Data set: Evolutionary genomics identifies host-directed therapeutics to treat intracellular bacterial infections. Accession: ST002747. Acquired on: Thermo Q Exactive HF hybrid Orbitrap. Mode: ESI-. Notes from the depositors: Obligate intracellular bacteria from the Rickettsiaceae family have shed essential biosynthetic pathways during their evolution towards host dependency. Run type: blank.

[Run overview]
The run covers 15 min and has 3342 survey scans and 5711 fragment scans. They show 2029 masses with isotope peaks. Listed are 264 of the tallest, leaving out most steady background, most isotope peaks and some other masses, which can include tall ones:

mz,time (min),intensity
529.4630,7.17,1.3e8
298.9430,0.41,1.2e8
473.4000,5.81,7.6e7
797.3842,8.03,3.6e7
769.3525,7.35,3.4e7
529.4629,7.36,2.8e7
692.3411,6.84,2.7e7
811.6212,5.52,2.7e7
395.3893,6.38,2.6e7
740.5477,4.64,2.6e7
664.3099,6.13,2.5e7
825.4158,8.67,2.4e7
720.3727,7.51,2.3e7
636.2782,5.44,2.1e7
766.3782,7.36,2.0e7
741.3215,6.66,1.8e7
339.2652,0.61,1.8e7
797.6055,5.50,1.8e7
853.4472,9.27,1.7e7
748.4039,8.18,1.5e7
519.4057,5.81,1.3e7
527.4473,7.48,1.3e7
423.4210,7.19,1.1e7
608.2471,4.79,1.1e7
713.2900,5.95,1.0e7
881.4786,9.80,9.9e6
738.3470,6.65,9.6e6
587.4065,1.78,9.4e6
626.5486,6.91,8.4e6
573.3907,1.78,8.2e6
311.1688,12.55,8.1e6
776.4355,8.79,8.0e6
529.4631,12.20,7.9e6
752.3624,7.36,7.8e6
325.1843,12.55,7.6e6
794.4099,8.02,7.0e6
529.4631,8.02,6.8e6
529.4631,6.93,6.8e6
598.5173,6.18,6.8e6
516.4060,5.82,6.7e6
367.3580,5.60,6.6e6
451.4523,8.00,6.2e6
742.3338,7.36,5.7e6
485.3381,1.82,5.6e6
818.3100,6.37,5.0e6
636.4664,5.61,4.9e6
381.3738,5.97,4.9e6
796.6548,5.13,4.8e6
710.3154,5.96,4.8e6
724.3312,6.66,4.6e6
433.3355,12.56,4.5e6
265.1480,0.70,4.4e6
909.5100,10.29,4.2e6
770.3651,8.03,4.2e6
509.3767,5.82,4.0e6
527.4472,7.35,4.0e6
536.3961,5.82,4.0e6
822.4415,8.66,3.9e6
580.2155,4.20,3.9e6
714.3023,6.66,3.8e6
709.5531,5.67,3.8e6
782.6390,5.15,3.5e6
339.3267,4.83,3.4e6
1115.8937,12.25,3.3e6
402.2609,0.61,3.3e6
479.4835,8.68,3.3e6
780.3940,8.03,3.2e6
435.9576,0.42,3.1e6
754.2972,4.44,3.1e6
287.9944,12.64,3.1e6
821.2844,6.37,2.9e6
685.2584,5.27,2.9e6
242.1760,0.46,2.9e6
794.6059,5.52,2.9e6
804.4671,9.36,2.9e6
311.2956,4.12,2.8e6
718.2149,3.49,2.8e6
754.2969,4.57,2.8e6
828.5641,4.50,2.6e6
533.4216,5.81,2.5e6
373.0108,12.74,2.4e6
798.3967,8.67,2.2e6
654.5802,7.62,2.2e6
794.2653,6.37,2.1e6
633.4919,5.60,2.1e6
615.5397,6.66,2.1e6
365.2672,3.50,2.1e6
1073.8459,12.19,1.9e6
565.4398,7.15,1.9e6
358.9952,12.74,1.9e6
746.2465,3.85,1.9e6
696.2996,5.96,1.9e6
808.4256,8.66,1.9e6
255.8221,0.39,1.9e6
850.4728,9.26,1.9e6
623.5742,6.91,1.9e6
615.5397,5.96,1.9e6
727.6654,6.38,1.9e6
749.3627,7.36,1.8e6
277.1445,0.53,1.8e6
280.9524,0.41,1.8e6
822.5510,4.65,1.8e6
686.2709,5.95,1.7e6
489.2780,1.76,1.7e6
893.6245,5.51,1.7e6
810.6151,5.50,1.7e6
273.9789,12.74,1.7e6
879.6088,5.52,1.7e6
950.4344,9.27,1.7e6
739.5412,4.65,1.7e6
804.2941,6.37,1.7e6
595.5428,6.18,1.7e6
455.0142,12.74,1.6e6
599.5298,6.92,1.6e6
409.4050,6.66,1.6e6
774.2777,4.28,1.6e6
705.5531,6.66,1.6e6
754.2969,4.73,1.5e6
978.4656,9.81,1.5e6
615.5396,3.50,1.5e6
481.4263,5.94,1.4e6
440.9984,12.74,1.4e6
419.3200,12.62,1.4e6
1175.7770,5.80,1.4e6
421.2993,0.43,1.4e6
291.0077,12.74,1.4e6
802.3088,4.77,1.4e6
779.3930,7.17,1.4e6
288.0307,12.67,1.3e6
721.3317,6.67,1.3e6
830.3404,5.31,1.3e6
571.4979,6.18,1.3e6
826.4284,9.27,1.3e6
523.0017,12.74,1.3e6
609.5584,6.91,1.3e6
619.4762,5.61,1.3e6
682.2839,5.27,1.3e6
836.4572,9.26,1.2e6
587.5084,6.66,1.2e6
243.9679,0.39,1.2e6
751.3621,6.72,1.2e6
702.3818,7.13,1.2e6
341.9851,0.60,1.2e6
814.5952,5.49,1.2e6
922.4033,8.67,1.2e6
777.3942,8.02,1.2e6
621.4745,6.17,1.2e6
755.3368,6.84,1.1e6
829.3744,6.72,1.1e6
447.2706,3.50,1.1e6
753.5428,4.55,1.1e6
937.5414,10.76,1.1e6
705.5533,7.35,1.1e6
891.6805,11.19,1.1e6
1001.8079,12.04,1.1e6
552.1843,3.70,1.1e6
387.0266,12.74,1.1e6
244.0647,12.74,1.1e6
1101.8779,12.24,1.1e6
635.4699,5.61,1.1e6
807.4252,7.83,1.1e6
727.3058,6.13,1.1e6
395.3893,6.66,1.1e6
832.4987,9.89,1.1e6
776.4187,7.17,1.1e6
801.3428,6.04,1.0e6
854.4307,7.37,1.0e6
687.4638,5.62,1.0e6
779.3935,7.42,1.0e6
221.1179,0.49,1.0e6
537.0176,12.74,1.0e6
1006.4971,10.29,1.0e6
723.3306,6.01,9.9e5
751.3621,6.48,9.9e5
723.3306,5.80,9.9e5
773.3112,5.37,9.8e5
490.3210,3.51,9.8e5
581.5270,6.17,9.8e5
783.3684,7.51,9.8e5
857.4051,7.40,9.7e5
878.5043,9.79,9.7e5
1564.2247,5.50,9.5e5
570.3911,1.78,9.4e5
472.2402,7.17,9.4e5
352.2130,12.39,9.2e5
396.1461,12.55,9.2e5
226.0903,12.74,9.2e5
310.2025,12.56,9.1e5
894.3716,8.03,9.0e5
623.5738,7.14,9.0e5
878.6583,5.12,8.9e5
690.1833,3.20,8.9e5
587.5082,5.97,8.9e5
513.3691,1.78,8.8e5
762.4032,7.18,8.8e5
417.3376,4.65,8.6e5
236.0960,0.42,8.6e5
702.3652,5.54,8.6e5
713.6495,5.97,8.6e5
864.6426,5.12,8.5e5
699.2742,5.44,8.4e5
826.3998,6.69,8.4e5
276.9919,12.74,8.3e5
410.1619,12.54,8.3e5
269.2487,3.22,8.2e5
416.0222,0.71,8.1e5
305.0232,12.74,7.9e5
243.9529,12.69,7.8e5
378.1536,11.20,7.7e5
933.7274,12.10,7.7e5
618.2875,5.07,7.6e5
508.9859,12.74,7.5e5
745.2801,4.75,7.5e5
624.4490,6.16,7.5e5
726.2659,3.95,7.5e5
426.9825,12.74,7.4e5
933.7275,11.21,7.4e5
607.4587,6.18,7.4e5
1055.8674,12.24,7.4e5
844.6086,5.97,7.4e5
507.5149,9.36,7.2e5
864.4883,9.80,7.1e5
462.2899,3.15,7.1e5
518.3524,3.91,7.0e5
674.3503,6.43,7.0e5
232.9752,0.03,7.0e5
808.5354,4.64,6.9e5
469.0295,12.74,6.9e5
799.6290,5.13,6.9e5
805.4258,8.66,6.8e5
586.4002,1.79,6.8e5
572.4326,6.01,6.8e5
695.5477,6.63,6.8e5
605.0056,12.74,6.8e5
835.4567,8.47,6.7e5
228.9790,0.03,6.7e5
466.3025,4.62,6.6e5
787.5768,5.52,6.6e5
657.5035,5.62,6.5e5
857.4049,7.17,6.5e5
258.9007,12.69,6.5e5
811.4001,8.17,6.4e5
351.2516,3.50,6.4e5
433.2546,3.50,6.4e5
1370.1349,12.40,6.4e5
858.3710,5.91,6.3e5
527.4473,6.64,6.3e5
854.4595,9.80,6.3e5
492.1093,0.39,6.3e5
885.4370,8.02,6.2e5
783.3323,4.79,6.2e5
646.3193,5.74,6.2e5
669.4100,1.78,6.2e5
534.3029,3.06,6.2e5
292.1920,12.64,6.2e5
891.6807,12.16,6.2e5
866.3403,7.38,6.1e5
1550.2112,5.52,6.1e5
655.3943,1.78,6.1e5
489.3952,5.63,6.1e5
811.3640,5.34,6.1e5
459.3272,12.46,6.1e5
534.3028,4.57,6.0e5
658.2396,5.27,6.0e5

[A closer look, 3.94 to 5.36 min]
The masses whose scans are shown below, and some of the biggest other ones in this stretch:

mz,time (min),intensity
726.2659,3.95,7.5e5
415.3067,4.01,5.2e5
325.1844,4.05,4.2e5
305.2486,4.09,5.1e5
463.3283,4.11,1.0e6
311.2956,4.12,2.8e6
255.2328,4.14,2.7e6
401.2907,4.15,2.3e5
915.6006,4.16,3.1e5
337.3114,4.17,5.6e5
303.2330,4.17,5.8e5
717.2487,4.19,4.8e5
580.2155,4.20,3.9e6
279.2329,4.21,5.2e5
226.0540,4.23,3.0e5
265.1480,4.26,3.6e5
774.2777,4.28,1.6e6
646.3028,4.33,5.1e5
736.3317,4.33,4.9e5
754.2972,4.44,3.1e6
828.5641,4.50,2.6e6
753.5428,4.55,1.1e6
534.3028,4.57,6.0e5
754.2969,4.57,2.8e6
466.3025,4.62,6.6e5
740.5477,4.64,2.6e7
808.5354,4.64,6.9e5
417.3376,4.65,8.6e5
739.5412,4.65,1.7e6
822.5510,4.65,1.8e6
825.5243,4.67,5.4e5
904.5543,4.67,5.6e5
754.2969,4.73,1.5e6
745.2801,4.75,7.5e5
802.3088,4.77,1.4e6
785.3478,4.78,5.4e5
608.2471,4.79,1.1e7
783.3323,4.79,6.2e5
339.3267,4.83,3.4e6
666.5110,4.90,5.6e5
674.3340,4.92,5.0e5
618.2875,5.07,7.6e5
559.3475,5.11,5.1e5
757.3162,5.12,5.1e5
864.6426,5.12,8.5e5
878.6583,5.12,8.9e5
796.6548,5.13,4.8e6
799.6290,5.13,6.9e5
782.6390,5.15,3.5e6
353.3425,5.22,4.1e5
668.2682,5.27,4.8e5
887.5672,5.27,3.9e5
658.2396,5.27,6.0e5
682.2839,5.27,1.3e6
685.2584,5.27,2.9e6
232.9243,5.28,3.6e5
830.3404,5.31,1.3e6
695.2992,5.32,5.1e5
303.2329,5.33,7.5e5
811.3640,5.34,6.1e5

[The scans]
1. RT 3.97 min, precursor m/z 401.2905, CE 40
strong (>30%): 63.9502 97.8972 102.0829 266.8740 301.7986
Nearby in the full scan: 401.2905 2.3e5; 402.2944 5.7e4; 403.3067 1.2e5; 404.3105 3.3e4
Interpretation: Ion formula probably C22H41O6-. This scan alone may not settle the call. Much of the strong signal is not assigned to this ion.

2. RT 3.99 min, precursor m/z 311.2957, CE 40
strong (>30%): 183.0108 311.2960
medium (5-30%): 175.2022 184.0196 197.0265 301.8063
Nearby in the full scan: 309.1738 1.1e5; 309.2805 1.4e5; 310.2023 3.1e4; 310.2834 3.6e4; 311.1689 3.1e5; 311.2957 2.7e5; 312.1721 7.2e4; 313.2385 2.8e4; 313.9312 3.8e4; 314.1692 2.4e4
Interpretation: Ion formula probably C20H39O2-. The spectrum may be mixed.

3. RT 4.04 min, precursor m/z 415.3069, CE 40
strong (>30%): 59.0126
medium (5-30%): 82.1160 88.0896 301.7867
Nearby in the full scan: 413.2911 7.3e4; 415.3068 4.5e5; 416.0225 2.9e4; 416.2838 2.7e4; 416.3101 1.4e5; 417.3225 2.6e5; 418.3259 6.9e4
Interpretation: Ion formula probably C23H43O6-.

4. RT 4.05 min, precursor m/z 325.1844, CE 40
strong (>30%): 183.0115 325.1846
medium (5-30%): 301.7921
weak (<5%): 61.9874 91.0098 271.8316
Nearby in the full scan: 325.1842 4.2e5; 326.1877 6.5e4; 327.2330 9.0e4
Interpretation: Ion formula probably C18H29O3S-. (p = 0.68). Class: Benzene and substituted derivatives.
Annotated peaks:
  183.0115: C8H7O3S- (loss of C10H22)
  325.1846: C18H29O3S- (precursor)

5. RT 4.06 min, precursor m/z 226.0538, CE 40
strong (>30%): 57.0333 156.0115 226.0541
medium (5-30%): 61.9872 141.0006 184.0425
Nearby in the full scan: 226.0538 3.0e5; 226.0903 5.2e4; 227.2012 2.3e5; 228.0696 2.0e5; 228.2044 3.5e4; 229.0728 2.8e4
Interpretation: Ion formula probably C10H12NO3S-. This spectrum alone may not be enough to confirm it.

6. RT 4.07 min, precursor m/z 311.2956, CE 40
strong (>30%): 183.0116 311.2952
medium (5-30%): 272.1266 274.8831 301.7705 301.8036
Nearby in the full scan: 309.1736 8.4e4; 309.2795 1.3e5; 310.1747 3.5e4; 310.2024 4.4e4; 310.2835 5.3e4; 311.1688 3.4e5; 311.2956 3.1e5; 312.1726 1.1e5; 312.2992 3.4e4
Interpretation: Ion formula probably C20H39O2-. The spectrum may be mixed.

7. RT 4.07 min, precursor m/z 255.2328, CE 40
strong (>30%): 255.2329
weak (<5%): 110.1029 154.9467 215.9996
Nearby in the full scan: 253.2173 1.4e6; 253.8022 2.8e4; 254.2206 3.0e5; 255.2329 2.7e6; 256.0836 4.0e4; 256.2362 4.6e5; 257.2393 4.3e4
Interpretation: Ion formula probably C16H31O2-.

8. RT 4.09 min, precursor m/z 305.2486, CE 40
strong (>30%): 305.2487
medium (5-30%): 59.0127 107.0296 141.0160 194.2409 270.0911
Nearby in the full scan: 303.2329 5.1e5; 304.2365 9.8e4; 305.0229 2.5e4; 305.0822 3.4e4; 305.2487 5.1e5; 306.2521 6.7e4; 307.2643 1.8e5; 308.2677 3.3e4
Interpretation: Ion formula probably C20H33O2-.

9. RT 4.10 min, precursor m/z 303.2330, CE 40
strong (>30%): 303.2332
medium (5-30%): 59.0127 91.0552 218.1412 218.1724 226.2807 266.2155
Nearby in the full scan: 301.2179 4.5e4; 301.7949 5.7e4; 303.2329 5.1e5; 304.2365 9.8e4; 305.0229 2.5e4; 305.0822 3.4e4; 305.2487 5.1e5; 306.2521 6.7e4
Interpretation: Ion formula probably C20H31O2-.

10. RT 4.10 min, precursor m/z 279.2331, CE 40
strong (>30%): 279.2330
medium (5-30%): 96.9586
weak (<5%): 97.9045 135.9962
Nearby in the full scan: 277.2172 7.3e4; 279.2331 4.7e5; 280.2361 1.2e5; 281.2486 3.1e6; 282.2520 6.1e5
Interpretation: Ion formula probably C18H31O2-.

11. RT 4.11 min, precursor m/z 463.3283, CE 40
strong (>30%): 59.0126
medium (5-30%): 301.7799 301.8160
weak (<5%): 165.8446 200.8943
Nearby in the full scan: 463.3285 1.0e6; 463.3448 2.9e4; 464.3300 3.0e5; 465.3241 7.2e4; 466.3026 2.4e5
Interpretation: Ion formula probably C24H47O8-. This scan alone may not settle the call.

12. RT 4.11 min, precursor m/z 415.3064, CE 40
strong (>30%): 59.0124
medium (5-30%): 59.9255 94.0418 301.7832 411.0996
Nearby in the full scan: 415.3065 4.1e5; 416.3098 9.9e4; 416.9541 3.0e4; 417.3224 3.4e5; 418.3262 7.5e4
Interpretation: Ion formula probably C23H43O6-.

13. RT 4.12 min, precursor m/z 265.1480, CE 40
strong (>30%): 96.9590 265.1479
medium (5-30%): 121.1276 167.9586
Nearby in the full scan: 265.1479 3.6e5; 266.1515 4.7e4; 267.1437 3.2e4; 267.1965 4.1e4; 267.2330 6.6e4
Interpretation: Ion formula probably C12H25O4S-.

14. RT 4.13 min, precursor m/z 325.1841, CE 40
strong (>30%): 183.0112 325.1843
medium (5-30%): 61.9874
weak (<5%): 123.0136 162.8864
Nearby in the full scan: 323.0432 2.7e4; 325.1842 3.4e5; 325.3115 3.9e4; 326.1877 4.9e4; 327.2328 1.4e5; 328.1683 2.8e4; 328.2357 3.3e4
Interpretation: Ion formula probably C18H29O3S-. This scan alone may not settle the call. (p = 0.88).
Annotated peaks:
  183.0112: C8H7O3S- (loss of C10H22)
  325.1843: C18H29O3S- (precursor)

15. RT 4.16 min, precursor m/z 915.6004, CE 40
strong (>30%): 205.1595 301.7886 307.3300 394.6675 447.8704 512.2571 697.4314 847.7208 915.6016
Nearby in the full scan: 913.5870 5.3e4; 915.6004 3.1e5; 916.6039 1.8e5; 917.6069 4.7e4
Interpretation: Ion formula probably C56H83O10-. Much of the strong signal is not assigned to this ion.

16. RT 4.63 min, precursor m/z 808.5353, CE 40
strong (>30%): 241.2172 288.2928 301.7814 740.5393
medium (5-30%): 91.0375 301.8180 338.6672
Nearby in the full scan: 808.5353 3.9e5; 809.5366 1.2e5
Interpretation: Ion formula probably C41H79NO12P-. This ion alone may not settle the call.

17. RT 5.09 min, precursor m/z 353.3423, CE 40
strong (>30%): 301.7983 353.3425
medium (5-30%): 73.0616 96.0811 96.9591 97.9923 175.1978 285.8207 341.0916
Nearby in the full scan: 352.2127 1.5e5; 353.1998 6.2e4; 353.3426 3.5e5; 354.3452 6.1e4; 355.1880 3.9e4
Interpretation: Ion formula probably C23H45O2-.

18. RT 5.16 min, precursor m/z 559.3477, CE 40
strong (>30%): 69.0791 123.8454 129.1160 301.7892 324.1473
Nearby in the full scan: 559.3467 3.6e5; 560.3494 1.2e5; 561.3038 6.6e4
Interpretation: Ion formula probably C27H52NaO10-. This ion alone may not settle the call. Much of the strong signal is not assigned to this ion.

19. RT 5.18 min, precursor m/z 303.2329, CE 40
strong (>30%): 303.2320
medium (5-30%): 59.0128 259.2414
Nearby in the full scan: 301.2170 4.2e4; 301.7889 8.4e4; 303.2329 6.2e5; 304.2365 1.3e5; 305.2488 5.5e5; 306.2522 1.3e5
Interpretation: Composition C20H31O2-; not identified further. This scan alone may not settle the call.

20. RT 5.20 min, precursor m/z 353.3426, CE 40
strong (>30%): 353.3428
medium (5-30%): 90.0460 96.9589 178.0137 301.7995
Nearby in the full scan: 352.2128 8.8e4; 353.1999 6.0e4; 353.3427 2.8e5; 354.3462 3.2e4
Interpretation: Ion formula probably C23H45O2-.

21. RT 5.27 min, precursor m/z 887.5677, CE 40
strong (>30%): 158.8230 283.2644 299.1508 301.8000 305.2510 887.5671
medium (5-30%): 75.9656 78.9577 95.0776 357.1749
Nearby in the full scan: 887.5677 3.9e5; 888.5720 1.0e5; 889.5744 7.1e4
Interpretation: Composition C47H84O13P-; not identified further. This scan alone may not settle the call.

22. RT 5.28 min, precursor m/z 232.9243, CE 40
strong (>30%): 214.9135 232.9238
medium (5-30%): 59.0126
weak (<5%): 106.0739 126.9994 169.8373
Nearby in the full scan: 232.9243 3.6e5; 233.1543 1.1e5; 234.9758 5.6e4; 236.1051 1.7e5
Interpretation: Likely inorganic or metal-containing ion. (p = 0.65)

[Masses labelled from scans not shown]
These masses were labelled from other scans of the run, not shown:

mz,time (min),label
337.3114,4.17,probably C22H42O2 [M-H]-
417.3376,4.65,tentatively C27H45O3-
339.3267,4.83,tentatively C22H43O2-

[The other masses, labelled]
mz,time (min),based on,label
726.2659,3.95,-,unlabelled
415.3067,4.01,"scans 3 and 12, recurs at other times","tentatively C23H43O6- (perhaps background, or a peak's tail)"
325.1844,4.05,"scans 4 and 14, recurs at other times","tentatively C18H29O3S- (perhaps background, or a peak's tail)"
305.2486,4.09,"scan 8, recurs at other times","tentatively C20H33O2- (perhaps background, or a peak's tail)"
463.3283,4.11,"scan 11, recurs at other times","tentatively C24H47O8- (perhaps background, or a peak's tail)"
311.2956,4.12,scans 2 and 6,tentatively C20H39O2- (the spectrum may be mixed)
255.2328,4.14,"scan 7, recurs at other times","tentatively C16H31O2- (perhaps background, or a peak's tail)"
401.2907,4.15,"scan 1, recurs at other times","tentatively C22H41O6- (the spectrum may be mixed) (perhaps background, or a peak's tail)"
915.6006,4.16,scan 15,tentatively C56H83O10- (the spectrum may be mixed)
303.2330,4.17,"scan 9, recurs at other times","tentatively C20H31O2- (perhaps background, or a peak's tail)"
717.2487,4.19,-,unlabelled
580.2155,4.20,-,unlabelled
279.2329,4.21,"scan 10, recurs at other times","tentatively C18H31O2- (perhaps background, or a peak's tail)"
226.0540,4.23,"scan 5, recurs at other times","tentatively C10H12NO3S- (perhaps background, or a peak's tail)"
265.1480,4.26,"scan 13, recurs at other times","tentatively C12H25O4S- (perhaps background, or a peak's tail)"
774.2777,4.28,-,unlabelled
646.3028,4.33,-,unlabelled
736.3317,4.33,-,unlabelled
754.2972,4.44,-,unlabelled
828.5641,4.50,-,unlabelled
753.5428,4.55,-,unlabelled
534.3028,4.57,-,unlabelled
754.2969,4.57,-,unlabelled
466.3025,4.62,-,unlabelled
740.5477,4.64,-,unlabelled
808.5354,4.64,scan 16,"tentatively C41H79NO12P-, which with 822.5510 and 825.5243 fits [M+HCOO]- of C40H78NO10P"
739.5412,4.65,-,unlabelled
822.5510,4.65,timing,probably [M+CH3COO]- of the molecule that gives 808.5354 (tentatively C40H78NO10P)
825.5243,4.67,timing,probably [M+NO3]- of the molecule that gives 808.5354 (tentatively C40H78NO10P)
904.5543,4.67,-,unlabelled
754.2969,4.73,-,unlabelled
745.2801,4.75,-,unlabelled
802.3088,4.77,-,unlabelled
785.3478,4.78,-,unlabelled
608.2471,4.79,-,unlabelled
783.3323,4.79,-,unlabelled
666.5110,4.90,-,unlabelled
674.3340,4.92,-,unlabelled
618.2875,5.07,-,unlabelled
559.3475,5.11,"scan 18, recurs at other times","tentatively C27H52NaO10- (the spectrum may be mixed) (perhaps background, or a peak's tail)"
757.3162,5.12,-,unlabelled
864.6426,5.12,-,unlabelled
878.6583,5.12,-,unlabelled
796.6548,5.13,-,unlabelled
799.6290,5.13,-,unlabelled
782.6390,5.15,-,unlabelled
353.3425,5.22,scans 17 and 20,tentatively C23H45O2-
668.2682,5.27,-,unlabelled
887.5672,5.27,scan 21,probably C47H84O13P-
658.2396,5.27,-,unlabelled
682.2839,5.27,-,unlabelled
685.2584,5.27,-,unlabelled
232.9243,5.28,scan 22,probably an inorganic or metal-containing ion
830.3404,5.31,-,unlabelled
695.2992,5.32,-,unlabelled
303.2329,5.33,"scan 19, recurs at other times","probably C20H31O2- (perhaps background, or a peak's tail)"
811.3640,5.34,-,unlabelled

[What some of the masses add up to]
- At 4.64 min, 3 masses probably come from one molecule, C40H78NO10P: 808.5354 [M+HCOO]-, 822.5510 [M+CH3COO]- and 825.5243 [M+NO3]-.